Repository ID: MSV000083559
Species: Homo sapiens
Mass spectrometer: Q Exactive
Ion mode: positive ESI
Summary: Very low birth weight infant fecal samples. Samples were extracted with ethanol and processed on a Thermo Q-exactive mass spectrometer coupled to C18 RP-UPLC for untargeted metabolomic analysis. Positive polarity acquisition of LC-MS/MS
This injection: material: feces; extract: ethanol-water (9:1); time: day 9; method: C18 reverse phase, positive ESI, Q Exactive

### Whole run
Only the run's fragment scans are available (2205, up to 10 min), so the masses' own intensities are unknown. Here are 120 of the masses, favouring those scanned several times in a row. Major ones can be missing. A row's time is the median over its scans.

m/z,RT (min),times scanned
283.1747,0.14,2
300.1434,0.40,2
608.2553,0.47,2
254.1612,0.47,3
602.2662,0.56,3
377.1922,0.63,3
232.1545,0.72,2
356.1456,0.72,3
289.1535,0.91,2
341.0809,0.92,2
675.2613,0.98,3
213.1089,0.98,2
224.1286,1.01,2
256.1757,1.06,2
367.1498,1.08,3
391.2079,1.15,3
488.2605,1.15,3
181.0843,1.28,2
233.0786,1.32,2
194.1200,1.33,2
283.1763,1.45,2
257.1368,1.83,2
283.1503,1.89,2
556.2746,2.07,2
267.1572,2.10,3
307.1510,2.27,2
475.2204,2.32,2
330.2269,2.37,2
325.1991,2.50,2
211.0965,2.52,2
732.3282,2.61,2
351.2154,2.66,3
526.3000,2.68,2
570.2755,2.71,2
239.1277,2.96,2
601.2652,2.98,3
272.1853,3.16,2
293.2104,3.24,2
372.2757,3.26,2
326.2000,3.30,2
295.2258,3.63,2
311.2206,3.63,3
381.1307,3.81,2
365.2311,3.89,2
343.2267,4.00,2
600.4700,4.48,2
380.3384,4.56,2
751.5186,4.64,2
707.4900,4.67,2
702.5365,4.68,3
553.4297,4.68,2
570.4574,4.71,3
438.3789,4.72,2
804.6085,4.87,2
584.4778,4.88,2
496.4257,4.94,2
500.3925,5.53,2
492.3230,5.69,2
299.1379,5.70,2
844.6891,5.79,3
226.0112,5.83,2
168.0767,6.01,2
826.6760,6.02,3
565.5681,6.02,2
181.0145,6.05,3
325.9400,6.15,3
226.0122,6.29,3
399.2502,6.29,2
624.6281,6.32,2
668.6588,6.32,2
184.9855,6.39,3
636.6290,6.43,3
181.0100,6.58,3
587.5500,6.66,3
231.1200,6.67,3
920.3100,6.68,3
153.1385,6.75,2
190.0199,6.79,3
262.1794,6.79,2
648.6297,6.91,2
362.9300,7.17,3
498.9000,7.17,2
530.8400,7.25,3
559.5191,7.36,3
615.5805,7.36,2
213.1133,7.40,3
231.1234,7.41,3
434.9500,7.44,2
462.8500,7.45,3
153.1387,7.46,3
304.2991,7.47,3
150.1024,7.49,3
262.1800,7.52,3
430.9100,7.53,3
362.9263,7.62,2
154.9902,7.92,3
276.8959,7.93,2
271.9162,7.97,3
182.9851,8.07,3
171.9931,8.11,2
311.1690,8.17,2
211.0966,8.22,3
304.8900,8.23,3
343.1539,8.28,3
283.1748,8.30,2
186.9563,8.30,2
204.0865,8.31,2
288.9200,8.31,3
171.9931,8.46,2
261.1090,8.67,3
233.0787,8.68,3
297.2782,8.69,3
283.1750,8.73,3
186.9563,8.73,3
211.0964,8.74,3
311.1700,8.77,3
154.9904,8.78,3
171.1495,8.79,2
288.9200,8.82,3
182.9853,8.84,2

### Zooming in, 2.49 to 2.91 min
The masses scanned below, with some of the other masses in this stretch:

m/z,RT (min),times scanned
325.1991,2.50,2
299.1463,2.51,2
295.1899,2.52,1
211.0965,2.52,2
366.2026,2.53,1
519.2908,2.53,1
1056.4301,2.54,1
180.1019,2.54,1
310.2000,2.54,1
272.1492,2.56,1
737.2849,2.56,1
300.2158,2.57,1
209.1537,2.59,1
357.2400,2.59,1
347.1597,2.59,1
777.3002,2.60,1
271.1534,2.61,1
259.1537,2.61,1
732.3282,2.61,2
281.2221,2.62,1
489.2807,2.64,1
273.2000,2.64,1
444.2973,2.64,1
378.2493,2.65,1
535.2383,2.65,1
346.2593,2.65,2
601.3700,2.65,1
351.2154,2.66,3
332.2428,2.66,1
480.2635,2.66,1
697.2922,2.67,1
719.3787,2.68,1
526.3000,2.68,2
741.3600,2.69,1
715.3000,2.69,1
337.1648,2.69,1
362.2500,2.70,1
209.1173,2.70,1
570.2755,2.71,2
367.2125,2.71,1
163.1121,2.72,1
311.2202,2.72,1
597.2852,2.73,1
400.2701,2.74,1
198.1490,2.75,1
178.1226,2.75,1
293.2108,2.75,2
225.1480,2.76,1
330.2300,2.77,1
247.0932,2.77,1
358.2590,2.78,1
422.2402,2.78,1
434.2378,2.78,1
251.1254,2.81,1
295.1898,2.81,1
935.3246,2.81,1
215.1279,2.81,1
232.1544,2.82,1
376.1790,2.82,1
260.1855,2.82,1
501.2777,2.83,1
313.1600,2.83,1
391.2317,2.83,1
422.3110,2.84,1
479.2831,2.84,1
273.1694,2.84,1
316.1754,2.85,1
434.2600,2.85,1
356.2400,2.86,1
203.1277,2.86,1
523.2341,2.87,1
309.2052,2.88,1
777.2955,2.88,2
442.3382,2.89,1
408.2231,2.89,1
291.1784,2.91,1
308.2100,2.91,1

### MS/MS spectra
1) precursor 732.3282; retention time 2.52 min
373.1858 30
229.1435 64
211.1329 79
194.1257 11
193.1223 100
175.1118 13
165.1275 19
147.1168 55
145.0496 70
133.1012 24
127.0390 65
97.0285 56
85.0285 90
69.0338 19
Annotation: Likely formula C30H50O19 ([M+NH4]+, ion C30H54NO19+). Estimated probability 0.95.
Fragment ions:
373.1858 C18H29O8+
229.1435 C12H21O4+
211.1329 C12H19O3+
193.1223 C12H17O2+
175.1118 C12H15O+
165.1275 C11H17O+
147.1168 C11H15+
145.0496 C6H9O4+
133.1012 C10H13+
127.0390 C6H7O3+
97.0285 C5H5O2+
85.0285 C4H5O2+
69.0338 C4H5O+

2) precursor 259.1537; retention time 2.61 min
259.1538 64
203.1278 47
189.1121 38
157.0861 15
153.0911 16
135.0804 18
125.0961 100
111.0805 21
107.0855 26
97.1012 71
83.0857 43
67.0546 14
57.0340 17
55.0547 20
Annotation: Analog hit: Azelaic acid | O=C(O)CCCCCCCC(=O)O | [M+H]+ | delta +70.0419 | +C4H6O. Ion C13H23O5+, neutral C13H22O5. The formula is firmer than the structure.
Fragment ions:
259.1538 C13H23O5+ (precursor)
189.1121 C9H17O4+ (C4H6O lost)
157.0861 C8H13O3+
153.0911 C9H13O2+
135.0804 C9H11O+
125.0961 C8H13O+
111.0805 C7H11O+
107.0855 C8H11+
97.1012 C7H13+
83.0857 C6H11+
67.0546 C5H7+
55.0547 C4H7+

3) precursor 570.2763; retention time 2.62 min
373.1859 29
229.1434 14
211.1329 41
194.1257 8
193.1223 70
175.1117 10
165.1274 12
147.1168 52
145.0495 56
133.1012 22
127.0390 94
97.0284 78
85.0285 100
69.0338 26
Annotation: Likely formula C24H40O14 ([M+NH4]+, ion C24H44NO14+). Estimated probability 0.99.
Fragment ions:
373.1859 C18H29O8+
229.1434 C12H21O4+
211.1329 C12H19O3+
193.1223 C12H17O2+
175.1117 C12H15O+
165.1274 C11H17O+
147.1168 C11H15+
145.0495 C6H9O4+
133.1012 C10H13+
127.0390 C6H7O3+
97.0284 C5H5O2+
85.0285 C4H5O2+
69.0338 C4H5O+

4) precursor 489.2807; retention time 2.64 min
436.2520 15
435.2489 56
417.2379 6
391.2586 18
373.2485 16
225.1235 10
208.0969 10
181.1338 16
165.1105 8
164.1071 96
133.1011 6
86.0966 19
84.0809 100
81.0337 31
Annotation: Best ion formula, uncertain: C23H41N2O9+. The call may need more than this one scan. Estimated probability 0.53.
Fragment ions:
435.2489 C23H35N2O6+ (3 H2O lost)
417.2379 C23H33N2O5+
391.2586 C22H35N2O4+
373.2485 C22H33N2O3+
225.1235 C11H17N2O3+
208.0969 C11H14NO3+
181.1338 C10H17N2O+
164.1071 C10H14NO+
133.1011 C10H13+
86.0966 C5H12N+
84.0809 C5H10N+
81.0337 C5H5O+

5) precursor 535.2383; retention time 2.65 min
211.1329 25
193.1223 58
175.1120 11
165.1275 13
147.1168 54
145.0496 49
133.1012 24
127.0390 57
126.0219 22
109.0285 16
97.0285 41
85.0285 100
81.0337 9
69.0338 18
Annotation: Elutes with scan 3, and together they fit one molecule, C24H40O14, as [M+NH4]+ there and [M+H-H2O]+ here. The ion is then C24H39O13+.
Fragment ions:
211.1329 C12H19O3+
193.1223 C12H17O2+
175.1120 C12H15O+
165.1275 C11H17O+
147.1168 C11H15+
145.0496 C6H9O4+
133.1012 C10H13+
127.0390 C6H7O3+
109.0285 C6H5O2+
97.0285 C5H5O2+
85.0285 C4H5O2+
81.0337 C5H5O+
69.0338 C4H5O+

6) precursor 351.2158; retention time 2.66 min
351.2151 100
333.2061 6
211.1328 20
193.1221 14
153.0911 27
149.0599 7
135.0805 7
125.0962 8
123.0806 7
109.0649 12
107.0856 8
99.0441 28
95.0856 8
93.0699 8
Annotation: Likely formula C20H30O5 ([M+H]+, ion C20H31O5+). Estimated probability 0.73.
Fragment ions:
351.2151 C20H31O5+ (precursor)
333.2061 C20H29O4+ (H2O lost)
211.1328 C12H19O3+
193.1221 C12H17O2+
153.0911 C9H13O2+
149.0599 C9H9O2+
135.0805 C9H11O+
125.0962 C8H13O+
123.0806 C8H11O+
109.0649 C7H9O+
107.0856 C8H11+
99.0441 C5H7O2+
95.0856 C7H11+
93.0699 C7H9+

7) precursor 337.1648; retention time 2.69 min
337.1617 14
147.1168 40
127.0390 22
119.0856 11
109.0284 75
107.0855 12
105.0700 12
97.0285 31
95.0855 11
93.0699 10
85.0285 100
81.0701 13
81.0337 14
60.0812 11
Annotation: Best ion formula, uncertain: C18H25O6+. Estimated probability 0.78.
Fragment ions:
337.1617 C18H25O6+ (precursor)
147.1168 C11H15+
127.0390 C6H7O3+
119.0856 C9H11+
109.0284 C6H5O2+
107.0855 C8H11+
105.0700 C8H9+
97.0285 C5H5O2+
95.0855 C7H11+
93.0699 C7H9+
85.0285 C4H5O2+
81.0701 C6H9+
81.0337 C5H5O+

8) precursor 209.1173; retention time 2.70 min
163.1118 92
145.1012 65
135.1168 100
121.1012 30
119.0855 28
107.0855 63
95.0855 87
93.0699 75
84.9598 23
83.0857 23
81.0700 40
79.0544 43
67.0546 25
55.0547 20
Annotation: The ion is C12H17O3+. Estimated probability 1.00.
Fragment ions:
163.1118 C11H15O+ (CH2O2 lost)
145.1012 C11H13+ (CH2O2 + H2O lost)
135.1168 C10H15+ (C2H2O3 lost)
121.1012 C9H13+ (C3H4O3 lost)
119.0855 C9H11+ (C3H6O3 lost)
107.0855 C8H11+
95.0855 C7H11+
93.0699 C7H9+
83.0857 C6H11+
81.0700 C6H9+
79.0544 C6H7+
67.0546 C5H7+
55.0547 C4H7+

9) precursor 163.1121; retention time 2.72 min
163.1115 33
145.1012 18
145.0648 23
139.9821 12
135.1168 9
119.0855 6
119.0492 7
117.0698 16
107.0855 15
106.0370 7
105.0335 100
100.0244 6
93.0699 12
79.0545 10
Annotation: The ion is C11H15O+. Estimated probability 1.00.
Fragment ions:
163.1115 C11H15O+ (precursor)
145.1012 C11H13+ (H2O lost)
135.1168 C10H15+ (CO lost)
119.0855 C9H11+ (C2H4O lost)
119.0492 C8H7O+ (C3H8 lost)
117.0698 C9H9+ (C2H6O lost)
107.0855 C8H11+ (C3H4O lost)
105.0335 C7H5O+ (C4H10 lost)
93.0699 C7H9+ (C4H6O lost)
79.0545 C6H7+ (C5H8O lost)

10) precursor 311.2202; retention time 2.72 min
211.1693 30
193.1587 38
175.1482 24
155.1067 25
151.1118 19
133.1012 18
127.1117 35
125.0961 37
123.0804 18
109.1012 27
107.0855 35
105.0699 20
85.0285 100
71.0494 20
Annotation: The ion is C18H31O4+. Estimated probability 1.00.
Fragment ions:
211.1693 C13H23O2+
193.1587 C13H21O+
175.1482 C13H19+
155.1067 C9H15O2+
151.1118 C10H15O+
133.1012 C10H13+
127.1117 C8H15O+
125.0961 C8H13O+
123.0804 C8H11O+
109.1012 C8H13+
107.0855 C8H11+
105.0699 C8H9+
85.0285 C4H5O2+
71.0494 C4H7O+

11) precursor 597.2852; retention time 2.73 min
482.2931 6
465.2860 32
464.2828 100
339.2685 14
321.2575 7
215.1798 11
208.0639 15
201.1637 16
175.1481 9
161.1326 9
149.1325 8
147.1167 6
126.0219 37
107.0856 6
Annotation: Taurochenodeoxycholic acid 3-sulfate, CC(CCC(=O)NCCS(=O)(=O)O)C1CCC2C3C(O)CC4CC(OS(=O)(=O)O)CCC4(C)C3CCC12C or a close isomer (C26H45NO9S2, [M+NH4]+). Estimated probability 0.91. Class: Steroids and steroid derivatives.
Chance of each structure for C26H45NO9S2 [M+NH4]+:
38% Taurochenodeoxycholic acid 3-sulfate, CC(CCC(=O)NCCS(=O)(=O)O)C1CCC2C3C(O)CC4CC(OS(=O)(=O)O)CCC4(C)C3CCC12C
12% Taurochenodeoxycholic acid 7-sulfate, CC(CCC(=O)NCCS(=O)(=O)O)C1CCC2C3C(OS(=O)(=O)O)CC4CC(O)CCC4(C)C3CCC12C
9% taurodeoxycholic acid 3-sulfate, CC(CCC(=O)NCCS(=O)(=O)O)C1CCC2C3CCC4CC(OS(=O)(=O)O)CCC4(C)C3CC(O)C12C
41% not listed
Fragment ions:
464.2828 C22H42NO9+
339.2685 C24H35O+
215.1798 C16H23+
208.0639 C7H14NO4S+
201.1637 C15H21+
175.1481 C13H19+
161.1326 C12H17+
149.1325 C11H17+
147.1167 C11H15+
126.0219 C2H8NO3S+
107.0856 C8H11+

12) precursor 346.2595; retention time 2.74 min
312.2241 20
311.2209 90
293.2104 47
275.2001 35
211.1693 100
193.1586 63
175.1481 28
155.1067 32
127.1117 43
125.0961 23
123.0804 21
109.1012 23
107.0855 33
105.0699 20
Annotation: Likely formula C18H32O5 ([M+NH4]+, ion C18H36NO5+). Estimated probability 0.92.
Fragment ions:
311.2209 C18H31O4+ (H2O + NH3 lost)
293.2104 C18H29O3+ (2 H2O + NH3 lost)
275.2001 C18H27O2+
211.1693 C13H23O2+
175.1481 C13H19+
155.1067 C9H15O2+
127.1117 C8H15O+
125.0961 C8H13O+
123.0804 C8H11O+
109.1012 C8H13+
107.0855 C8H11+
105.0699 C8H9+

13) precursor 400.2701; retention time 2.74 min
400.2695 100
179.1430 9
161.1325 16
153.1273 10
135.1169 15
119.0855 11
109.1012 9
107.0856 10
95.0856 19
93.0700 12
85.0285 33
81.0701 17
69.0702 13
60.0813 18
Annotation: acylcarnitine; CAR 14:2;O2; C21H37NO6; [M+H]+.
Fragment ions:
400.2695 C21H38NO6+ (precursor)
179.1430 C12H19O+
161.1325 C12H17+
153.1273 C10H17O+
135.1169 C10H15+
119.0855 C9H11+
109.1012 C8H13+
107.0856 C8H11+
95.0856 C7H11+
93.0700 C7H9+
85.0285 C4H5O2+
81.0701 C6H9+
69.0702 C5H9+
60.0813 C3H10N+

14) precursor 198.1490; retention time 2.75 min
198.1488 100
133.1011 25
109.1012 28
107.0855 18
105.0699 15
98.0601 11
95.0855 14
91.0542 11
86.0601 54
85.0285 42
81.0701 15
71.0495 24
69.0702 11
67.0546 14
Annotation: Best ion formula, uncertain: C11H20NO2+. Estimated probability 0.81.
Fragment ions:
198.1488 C11H20NO2+ (precursor)
133.1011 C10H13+
109.1012 C8H13+ (C3H7NO2 lost)
107.0855 C8H11+ (C3H9NO2 lost)
105.0699 C8H9+
98.0601 C5H8NO+
95.0855 C7H11+
91.0542 C7H7+
86.0601 C4H8NO+
85.0285 C4H5O2+
81.0701 C6H9+
71.0495 C4H7O+
69.0702 C5H9+
67.0546 C5H7+

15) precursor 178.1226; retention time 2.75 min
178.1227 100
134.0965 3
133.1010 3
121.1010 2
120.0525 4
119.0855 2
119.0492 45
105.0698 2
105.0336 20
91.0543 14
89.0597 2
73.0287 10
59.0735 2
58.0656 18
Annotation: The ion is C11H16NO+. Estimated probability 1.00.
Chance of each structure for C11H16NO [M]+:
16% (2-formylphenyl)methyl-trimethylazanium, C[N+](C)(C)Cc1ccccc1C=O
9% trimethyl(phenacyl)azanium, C[N+](C)(C)CC(=O)c1ccccc1
6% (3-formylphenyl)methyl-trimethylazanium, C[N+](C)(C)Cc1cccc(C=O)c1
69% not listed
Fragment ions:
178.1227 C11H16NO+ (precursor)
134.0965 C9H12N+ (C2H4O lost)
133.1010 C10H13+ (CH3NO lost)
119.0855 C9H11+ (C2H5NO lost)
119.0492 C8H7O+ (C3H9N lost)
105.0336 C7H5O+ (C4H11N lost)
91.0543 C7H7+ (C4H9NO lost)
58.0656 C3H8N+

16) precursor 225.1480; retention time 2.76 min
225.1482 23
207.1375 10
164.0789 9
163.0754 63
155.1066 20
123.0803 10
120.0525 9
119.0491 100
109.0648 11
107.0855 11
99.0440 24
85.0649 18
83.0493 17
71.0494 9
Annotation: The ion is C13H21O3+. Estimated probability 1.00.
Fragment ions:
225.1482 C13H21O3+ (precursor)
207.1375 C13H19O2+ (H2O lost)
163.0754 C10H11O2+
155.1066 C9H15O2+ (C4H6O lost)
123.0803 C8H11O+
119.0491 C8H7O+
109.0648 C7H9O+
107.0855 C8H11+
99.0440 C5H7O2+
85.0649 C5H9O+
83.0493 C5H7O+
71.0494 C4H7O+

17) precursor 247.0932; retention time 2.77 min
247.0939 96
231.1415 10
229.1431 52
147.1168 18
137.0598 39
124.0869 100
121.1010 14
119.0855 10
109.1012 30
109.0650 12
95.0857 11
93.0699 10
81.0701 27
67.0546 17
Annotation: Likely formula C12H16O4 ([M+Na]+, ion C12H16NaO4+). Estimated probability 0.75.
Fragment ions:
247.0939 C12H16NaO4+ (precursor)
137.0598 C8H9O2+
121.1010 C9H13+
119.0855 C9H11+
109.1012 C8H13+
109.0650 C7H9O+
95.0857 C7H11+
93.0699 C7H9+
81.0701 C6H9+
67.0546 C5H7+

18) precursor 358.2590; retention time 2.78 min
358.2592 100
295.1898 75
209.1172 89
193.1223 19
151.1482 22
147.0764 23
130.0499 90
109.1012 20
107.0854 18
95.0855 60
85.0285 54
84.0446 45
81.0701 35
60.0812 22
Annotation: CAR 12:1;O, C19H35NO5, [M+H]+; acylcarnitine by its class-specific fragments.
Fragment ions:
358.2592 C19H36NO5+ (precursor)
295.1898 C17H27O4+
193.1223 C12H17O2+
151.1482 C11H19+
130.0499 C5H8NO3+
109.1012 C8H13+
107.0854 C8H11+
95.0855 C7H11+
85.0285 C4H5O2+
84.0446 C4H6NO+
81.0701 C6H9+
60.0812 C3H10N+

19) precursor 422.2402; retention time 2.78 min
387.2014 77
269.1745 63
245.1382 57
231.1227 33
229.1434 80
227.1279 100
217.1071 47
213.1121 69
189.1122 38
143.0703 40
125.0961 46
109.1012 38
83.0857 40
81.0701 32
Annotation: Best ion formula, uncertain: C19H36NO9+.
Fragment ions:
387.2014 C19H31O8+ (H2O + NH3 lost)
269.1745 C15H25O4+
245.1382 C12H21O5+
231.1227 C11H19O5+
229.1434 C12H21O4+
227.1279 C12H19O4+
217.1071 C10H17O5+
213.1121 C11H17O4+
189.1122 C9H17O4+
143.0703 C7H11O3+
125.0961 C8H13O+
109.1012 C8H13+
83.0857 C6H11+
81.0701 C6H9+

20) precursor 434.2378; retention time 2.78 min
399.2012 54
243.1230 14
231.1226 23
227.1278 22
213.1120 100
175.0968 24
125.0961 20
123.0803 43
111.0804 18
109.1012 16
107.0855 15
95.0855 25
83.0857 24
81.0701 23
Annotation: Best ion formula, uncertain: C20H36NO9+. Estimated probability 0.62.
Fragment ions:
399.2012 C20H31O8+ (H2O + NH3 lost)
243.1230 C12H19O5+
231.1226 C11H19O5+
227.1278 C12H19O4+
213.1120 C11H17O4+
175.0968 C8H15O4+
125.0961 C8H13O+
123.0803 C8H11O+
111.0804 C7H11O+
109.1012 C8H13+
107.0855 C8H11+
95.0855 C7H11+
83.0857 C6H11+
81.0701 C6H9+

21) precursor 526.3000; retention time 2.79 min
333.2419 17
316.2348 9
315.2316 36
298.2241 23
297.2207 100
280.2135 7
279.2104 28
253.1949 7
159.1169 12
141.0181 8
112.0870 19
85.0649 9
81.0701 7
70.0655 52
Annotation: The ion is C27H44NO9+. Estimated probability 0.99. Class: Steroids and steroid derivatives.
Fragment ions:
333.2419 C21H33O3+
315.2316 C21H31O2+
297.2207 C21H29O+
279.2104 C21H27+
253.1949 C19H25+
159.1169 C12H15+
141.0181 C6H5O4+
85.0649 C5H9O+
81.0701 C6H9+

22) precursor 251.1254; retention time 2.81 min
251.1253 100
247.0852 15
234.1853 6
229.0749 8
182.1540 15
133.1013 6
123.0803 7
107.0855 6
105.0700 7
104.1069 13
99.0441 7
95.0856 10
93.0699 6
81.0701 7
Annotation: Likely formula C12H20O4 ([M+Na]+, ion C12H20NaO4+). This scan alone may not settle the call. Estimated probability 0.80.
Fragment ions:
251.1253 C12H20NaO4+ (precursor)
133.1013 C10H13+
123.0803 C8H11O+
107.0855 C8H11+
105.0700 C8H9+
99.0441 C5H7O2+
95.0856 C7H11+
93.0699 C7H9+
81.0701 C6H9+

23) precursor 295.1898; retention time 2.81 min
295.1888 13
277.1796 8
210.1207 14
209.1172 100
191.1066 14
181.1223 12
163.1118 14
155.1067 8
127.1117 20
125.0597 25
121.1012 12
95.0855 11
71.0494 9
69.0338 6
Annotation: Likely formula C17H26O4 ([M+H]+, ion C17H27O4+). Estimated probability 0.87.
Fragment ions:
295.1888 C17H27O4+ (precursor)
277.1796 C17H25O3+ (H2O lost)
209.1172 C12H17O3+ (C5H10O lost)
191.1066 C12H15O2+
181.1223 C11H17O2+
163.1118 C11H15O+
155.1067 C9H15O2+
127.1117 C8H15O+
125.0597 C7H9O2+
121.1012 C9H13+
95.0855 C7H11+
71.0494 C4H7O+
69.0338 C4H5O+

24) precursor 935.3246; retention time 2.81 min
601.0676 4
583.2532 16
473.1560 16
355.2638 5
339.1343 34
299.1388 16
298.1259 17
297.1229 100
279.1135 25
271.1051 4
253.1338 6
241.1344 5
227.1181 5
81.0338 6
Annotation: Likely formula C45H50N4O18 ([M+H]+, ion C45H51N4O18+). Estimated probability 0.83. Class: Tetrapyrroles and derivatives.
Fragment ions:
601.0676 C24H17N4O15+
355.2638 C24H35O2+
339.1343 C19H19N2O4+
299.1388 C17H19N2O3+
297.1229 C17H17N2O3+
279.1135 C17H15N2O2+
253.1338 C16H17N2O+
241.1344 C15H17N2O+
227.1181 C14H15N2O+
81.0338 C5H5O+

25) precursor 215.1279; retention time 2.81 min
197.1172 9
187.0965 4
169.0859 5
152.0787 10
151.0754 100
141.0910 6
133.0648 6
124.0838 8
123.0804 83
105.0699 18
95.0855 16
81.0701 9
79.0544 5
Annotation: The ion is C11H19O4+. Estimated probability 1.00.
Fragment ions:
197.1172 C11H17O3+ (H2O lost)
169.0859 C9H13O3+ (C2H6O lost)
151.0754 C9H11O2+
141.0910 C8H13O2+ (C3H6O2 lost)
133.0648 C9H9O+
123.0804 C8H11O+ (C3H8O3 lost)
105.0699 C8H9+
95.0855 C7H11+
81.0701 C6H9+
79.0544 C6H7+

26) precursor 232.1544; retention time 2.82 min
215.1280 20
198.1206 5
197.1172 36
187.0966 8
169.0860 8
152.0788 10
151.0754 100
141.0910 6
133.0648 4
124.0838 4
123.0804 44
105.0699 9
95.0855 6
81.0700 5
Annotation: The ion is C11H22NO4+. Estimated probability 1.00.
Fragment ions:
215.1280 C11H19O4+ (NH3 lost)
197.1172 C11H17O3+ (H2O + NH3 lost)
187.0966 C9H15O4+ (C2H7N lost)
169.0860 C9H13O3+
151.0754 C9H11O2+
141.0910 C8H13O2+ (C3H9NO2 lost)
123.0804 C8H11O+
105.0699 C8H9+
95.0855 C7H11+
81.0700 C6H9+

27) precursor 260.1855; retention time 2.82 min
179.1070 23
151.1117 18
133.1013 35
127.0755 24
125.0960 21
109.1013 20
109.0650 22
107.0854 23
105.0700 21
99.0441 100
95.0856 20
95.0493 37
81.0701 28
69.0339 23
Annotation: Likely formula C13H22O4 ([M+NH4]+, ion C13H26NO4+). Estimated probability 0.93.
Fragment ions:
179.1070 C11H15O2+
151.1117 C10H15O+
133.1013 C10H13+
127.0755 C7H11O2+
125.0960 C8H13O+
109.1013 C8H13+
109.0650 C7H9O+
107.0854 C8H11+
105.0700 C8H9+
99.0441 C5H7O2+
95.0856 C7H11+
95.0493 C6H7O+
81.0701 C6H9+
69.0339 C4H5O+

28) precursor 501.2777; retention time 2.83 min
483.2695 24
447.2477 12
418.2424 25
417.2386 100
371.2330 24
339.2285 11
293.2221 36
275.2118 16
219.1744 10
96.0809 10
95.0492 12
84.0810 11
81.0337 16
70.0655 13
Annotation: Best ion formula, uncertain: C24H41N2O9+. Estimated probability 0.63.
Fragment ions:
483.2695 C24H39N2O8+ (H2O lost)
447.2477 C24H35N2O6+ (3 H2O lost)
417.2386 C23H33N2O5+
371.2330 C22H31N2O3+
339.2285 C18H31N2O4+
293.2221 C17H29N2O2+
275.2118 C17H27N2O+
219.1744 C15H23O+
96.0809 C6H10N+
95.0492 C6H7O+
84.0810 C5H10N+
81.0337 C5H5O+
70.0655 C4H8N+

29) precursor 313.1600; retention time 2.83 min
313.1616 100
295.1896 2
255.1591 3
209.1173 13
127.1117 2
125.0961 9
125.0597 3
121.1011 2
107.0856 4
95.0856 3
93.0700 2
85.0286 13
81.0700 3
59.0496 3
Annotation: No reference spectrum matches. No formula scored well. Low-mass fragments fit 121.1011 C9H13+, 107.0856 C8H11+, 95.0856 C7H11+, 93.0700 C7H9+, 85.0286 C4H5O2+, 81.0700 C6H9+, 59.0496 C3H7O+.

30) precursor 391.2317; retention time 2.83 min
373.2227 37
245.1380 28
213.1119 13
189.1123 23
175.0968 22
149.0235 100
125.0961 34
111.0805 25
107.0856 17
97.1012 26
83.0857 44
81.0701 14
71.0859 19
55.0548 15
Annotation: Best ion formula, uncertain: C19H35O8+.
Fragment ions:
373.2227 C19H33O7+ (H2O lost)
245.1380 C12H21O5+
213.1119 C11H17O4+
189.1123 C9H17O4+
175.0968 C8H15O4+
149.0235 C8H5O3+
125.0961 C8H13O+
111.0805 C7H11O+
107.0856 C8H11+
97.1012 C7H13+
83.0857 C6H11+
81.0701 C6H9+
71.0859 C5H11+
55.0548 C4H7+

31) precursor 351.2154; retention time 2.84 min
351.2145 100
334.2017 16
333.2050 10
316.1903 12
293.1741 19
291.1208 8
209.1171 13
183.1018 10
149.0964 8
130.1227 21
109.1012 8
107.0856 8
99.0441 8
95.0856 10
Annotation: Elutes with scan 12, and the two masses fit one molecule, C18H32O5, as [M+NH4]+ there and [M+Na]+ here. Going by this scan only: Best ion formula, uncertain: C20H31O5+. Estimated probability 0.61.
Fragment ions:
351.2145 C20H31O5+ (precursor)
333.2050 C20H29O4+ (H2O lost)
293.1741 C17H25O4+ (C3H6O lost)
209.1171 C12H17O3+
183.1018 C10H15O3+
149.0964 C10H13O+
109.1012 C8H13+
107.0856 C8H11+
99.0441 C5H7O2+
95.0856 C7H11+

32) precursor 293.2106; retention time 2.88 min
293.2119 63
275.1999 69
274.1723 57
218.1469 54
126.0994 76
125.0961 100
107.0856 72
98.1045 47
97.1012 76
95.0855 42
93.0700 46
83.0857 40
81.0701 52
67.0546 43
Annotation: The ion is C18H29O3+. Estimated probability 1.00. Class: Fatty Acyls.
Chance of each structure:
9% 10-OPDA, CCC=CCC1C=CC(=O)C1CCCCCCCC(=O)O as [M+H]+
4% 8-(3-hydroxy-5-oxo-2-pent-2-enylcyclopentyl)octanoic acid, CCC=CCC1C(O)CC(=O)C1CCCCCCCC(=O)O as [M+H-H2O]+
87% not listed
Fragment ions:
293.2119 C18H29O3+ (precursor)
275.1999 C18H27O2+ (H2O lost)
125.0961 C8H13O+
107.0856 C8H11+
97.1012 C7H13+
95.0855 C7H11+
93.0700 C7H9+
83.0857 C6H11+
81.0701 C6H9+
67.0546 C5H7+

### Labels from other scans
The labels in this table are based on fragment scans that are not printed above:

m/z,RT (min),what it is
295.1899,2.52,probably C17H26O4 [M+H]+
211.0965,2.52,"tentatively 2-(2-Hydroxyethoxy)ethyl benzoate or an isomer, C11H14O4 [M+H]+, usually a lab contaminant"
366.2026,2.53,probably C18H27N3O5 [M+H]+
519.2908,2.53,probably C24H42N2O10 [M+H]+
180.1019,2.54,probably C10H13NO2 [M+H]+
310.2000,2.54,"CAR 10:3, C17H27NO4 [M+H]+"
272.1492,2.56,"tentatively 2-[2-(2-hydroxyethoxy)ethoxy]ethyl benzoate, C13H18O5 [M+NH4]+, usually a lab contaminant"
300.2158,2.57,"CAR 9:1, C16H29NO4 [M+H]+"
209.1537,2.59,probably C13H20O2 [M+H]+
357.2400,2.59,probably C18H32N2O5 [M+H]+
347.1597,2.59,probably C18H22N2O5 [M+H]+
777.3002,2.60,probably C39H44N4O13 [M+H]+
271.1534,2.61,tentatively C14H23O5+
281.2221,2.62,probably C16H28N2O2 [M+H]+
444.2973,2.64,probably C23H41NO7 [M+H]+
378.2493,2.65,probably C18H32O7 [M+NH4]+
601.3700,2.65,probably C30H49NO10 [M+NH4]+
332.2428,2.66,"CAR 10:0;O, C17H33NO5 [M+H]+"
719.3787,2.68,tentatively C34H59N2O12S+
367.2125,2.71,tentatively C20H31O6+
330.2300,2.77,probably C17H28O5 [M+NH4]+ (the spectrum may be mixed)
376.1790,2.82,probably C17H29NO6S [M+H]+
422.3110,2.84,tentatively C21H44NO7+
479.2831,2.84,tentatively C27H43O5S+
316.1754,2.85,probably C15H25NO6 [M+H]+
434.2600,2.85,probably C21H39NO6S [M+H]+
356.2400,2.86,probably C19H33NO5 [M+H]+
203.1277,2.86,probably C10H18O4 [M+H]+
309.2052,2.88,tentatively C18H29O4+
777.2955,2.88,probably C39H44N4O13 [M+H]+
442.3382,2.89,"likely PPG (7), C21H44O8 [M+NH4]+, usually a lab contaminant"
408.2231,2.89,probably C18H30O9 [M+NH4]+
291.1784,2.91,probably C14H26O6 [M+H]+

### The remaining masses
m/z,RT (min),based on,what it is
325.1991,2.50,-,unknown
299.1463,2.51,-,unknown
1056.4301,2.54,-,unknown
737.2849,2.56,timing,probably [M+Na]+ of the molecule that gives 732.3282 (C30H50O19)
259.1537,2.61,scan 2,probably C13H22O5 [M+H]+
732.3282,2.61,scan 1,probably C30H50O19 [M+NH4]+
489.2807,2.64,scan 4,tentatively C23H41N2O9+
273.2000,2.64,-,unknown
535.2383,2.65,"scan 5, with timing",probably [M+H-H2O]+ of the molecule that gives 570.2755 (C24H40O14)
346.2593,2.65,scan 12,probably C18H32O5 [M+NH4]+
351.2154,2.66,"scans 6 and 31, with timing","probably C20H30O5 [M+H]+, though it may just be [M+Na]+ of the molecule that gives 346.2593 (C18H32O5)"
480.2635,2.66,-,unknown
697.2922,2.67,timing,probably [M+H-H2O]+ of the molecule that gives 732.3282 (C30H50O19)
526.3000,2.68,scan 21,C27H44NO9+
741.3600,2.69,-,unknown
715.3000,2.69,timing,probably [M+H]+ of the molecule that gives 732.3282 (C30H50O19)
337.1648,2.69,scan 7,tentatively C18H25O6+
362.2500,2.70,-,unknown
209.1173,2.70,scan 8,C12H17O3+
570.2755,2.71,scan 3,probably C24H40O14 [M+NH4]+
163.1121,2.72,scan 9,C11H15O+
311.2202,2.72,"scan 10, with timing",probably [M+H-H2O]+ of the molecule that gives 346.2593 (C18H32O5)
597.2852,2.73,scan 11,"Taurochenodeoxycholic acid 3-sulfate or an isomer, C26H45NO9S2 [M+NH4]+"
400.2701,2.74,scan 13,"CAR 14:2;O2, C21H37NO6 [M+H]+"
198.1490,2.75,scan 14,tentatively C11H20NO2+
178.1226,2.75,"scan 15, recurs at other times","C11H16NO+ (perhaps background, or a peak's tail)"
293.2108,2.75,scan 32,C18H29O3+
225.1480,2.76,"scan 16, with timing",probably [M+H-H2O]+ of the molecule that gives 260.1855 (C13H22O4)
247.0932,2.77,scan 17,probably C12H16O4 [M+Na]+
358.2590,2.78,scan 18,"CAR 12:1;O, C19H35NO5 [M+H]+"
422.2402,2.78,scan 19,tentatively C19H36NO9+
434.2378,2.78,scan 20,tentatively C20H36NO9+
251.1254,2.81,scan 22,probably C12H20O4 [M+Na]+
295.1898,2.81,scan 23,probably C17H26O4 [M+H]+
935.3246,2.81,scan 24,probably C45H50N4O18 [M+H]+
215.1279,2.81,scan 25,C11H19O4+
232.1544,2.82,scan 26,C11H22NO4+
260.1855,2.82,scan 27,probably C13H22O4 [M+NH4]+
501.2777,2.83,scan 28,tentatively C24H41N2O9+
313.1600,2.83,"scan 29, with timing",probably [M+Na]+ of the molecule that gives 291.1784 (C14H26O6)
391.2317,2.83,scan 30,tentatively C19H35O8+
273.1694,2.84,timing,probably [M+H-H2O]+ of the molecule that gives 291.1784 (C14H26O6)
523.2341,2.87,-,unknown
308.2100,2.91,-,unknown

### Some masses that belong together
- At 2.61 min, 4 masses probably come from one molecule, C30H50O19: 732.3282 [M+NH4]+, 715.3000 [M+H]+, 737.2849 [M+Na]+ and 697.2922 [M+H-H2O]+.
- At 2.65 min, 2 masses probably come from one molecule, C18H32O5: 346.2593 [M+NH4]+ and 311.2202 [M+H-H2O]+.
- At 2.71 min, 2 masses probably come from one molecule, C24H40O14: 570.2755 [M+NH4]+ and 535.2383 [M+H-H2O]+.
- At 2.82 min, 2 masses probably come from one molecule, C13H22O4: 260.1855 [M+NH4]+ and 225.1480 [M+H-H2O]+.
- At 2.91 min, 3 masses probably come from one molecule, C14H26O6: 291.1784 [M+H]+, 313.1600 [M+Na]+ and 273.1694 [M+H-H2O]+.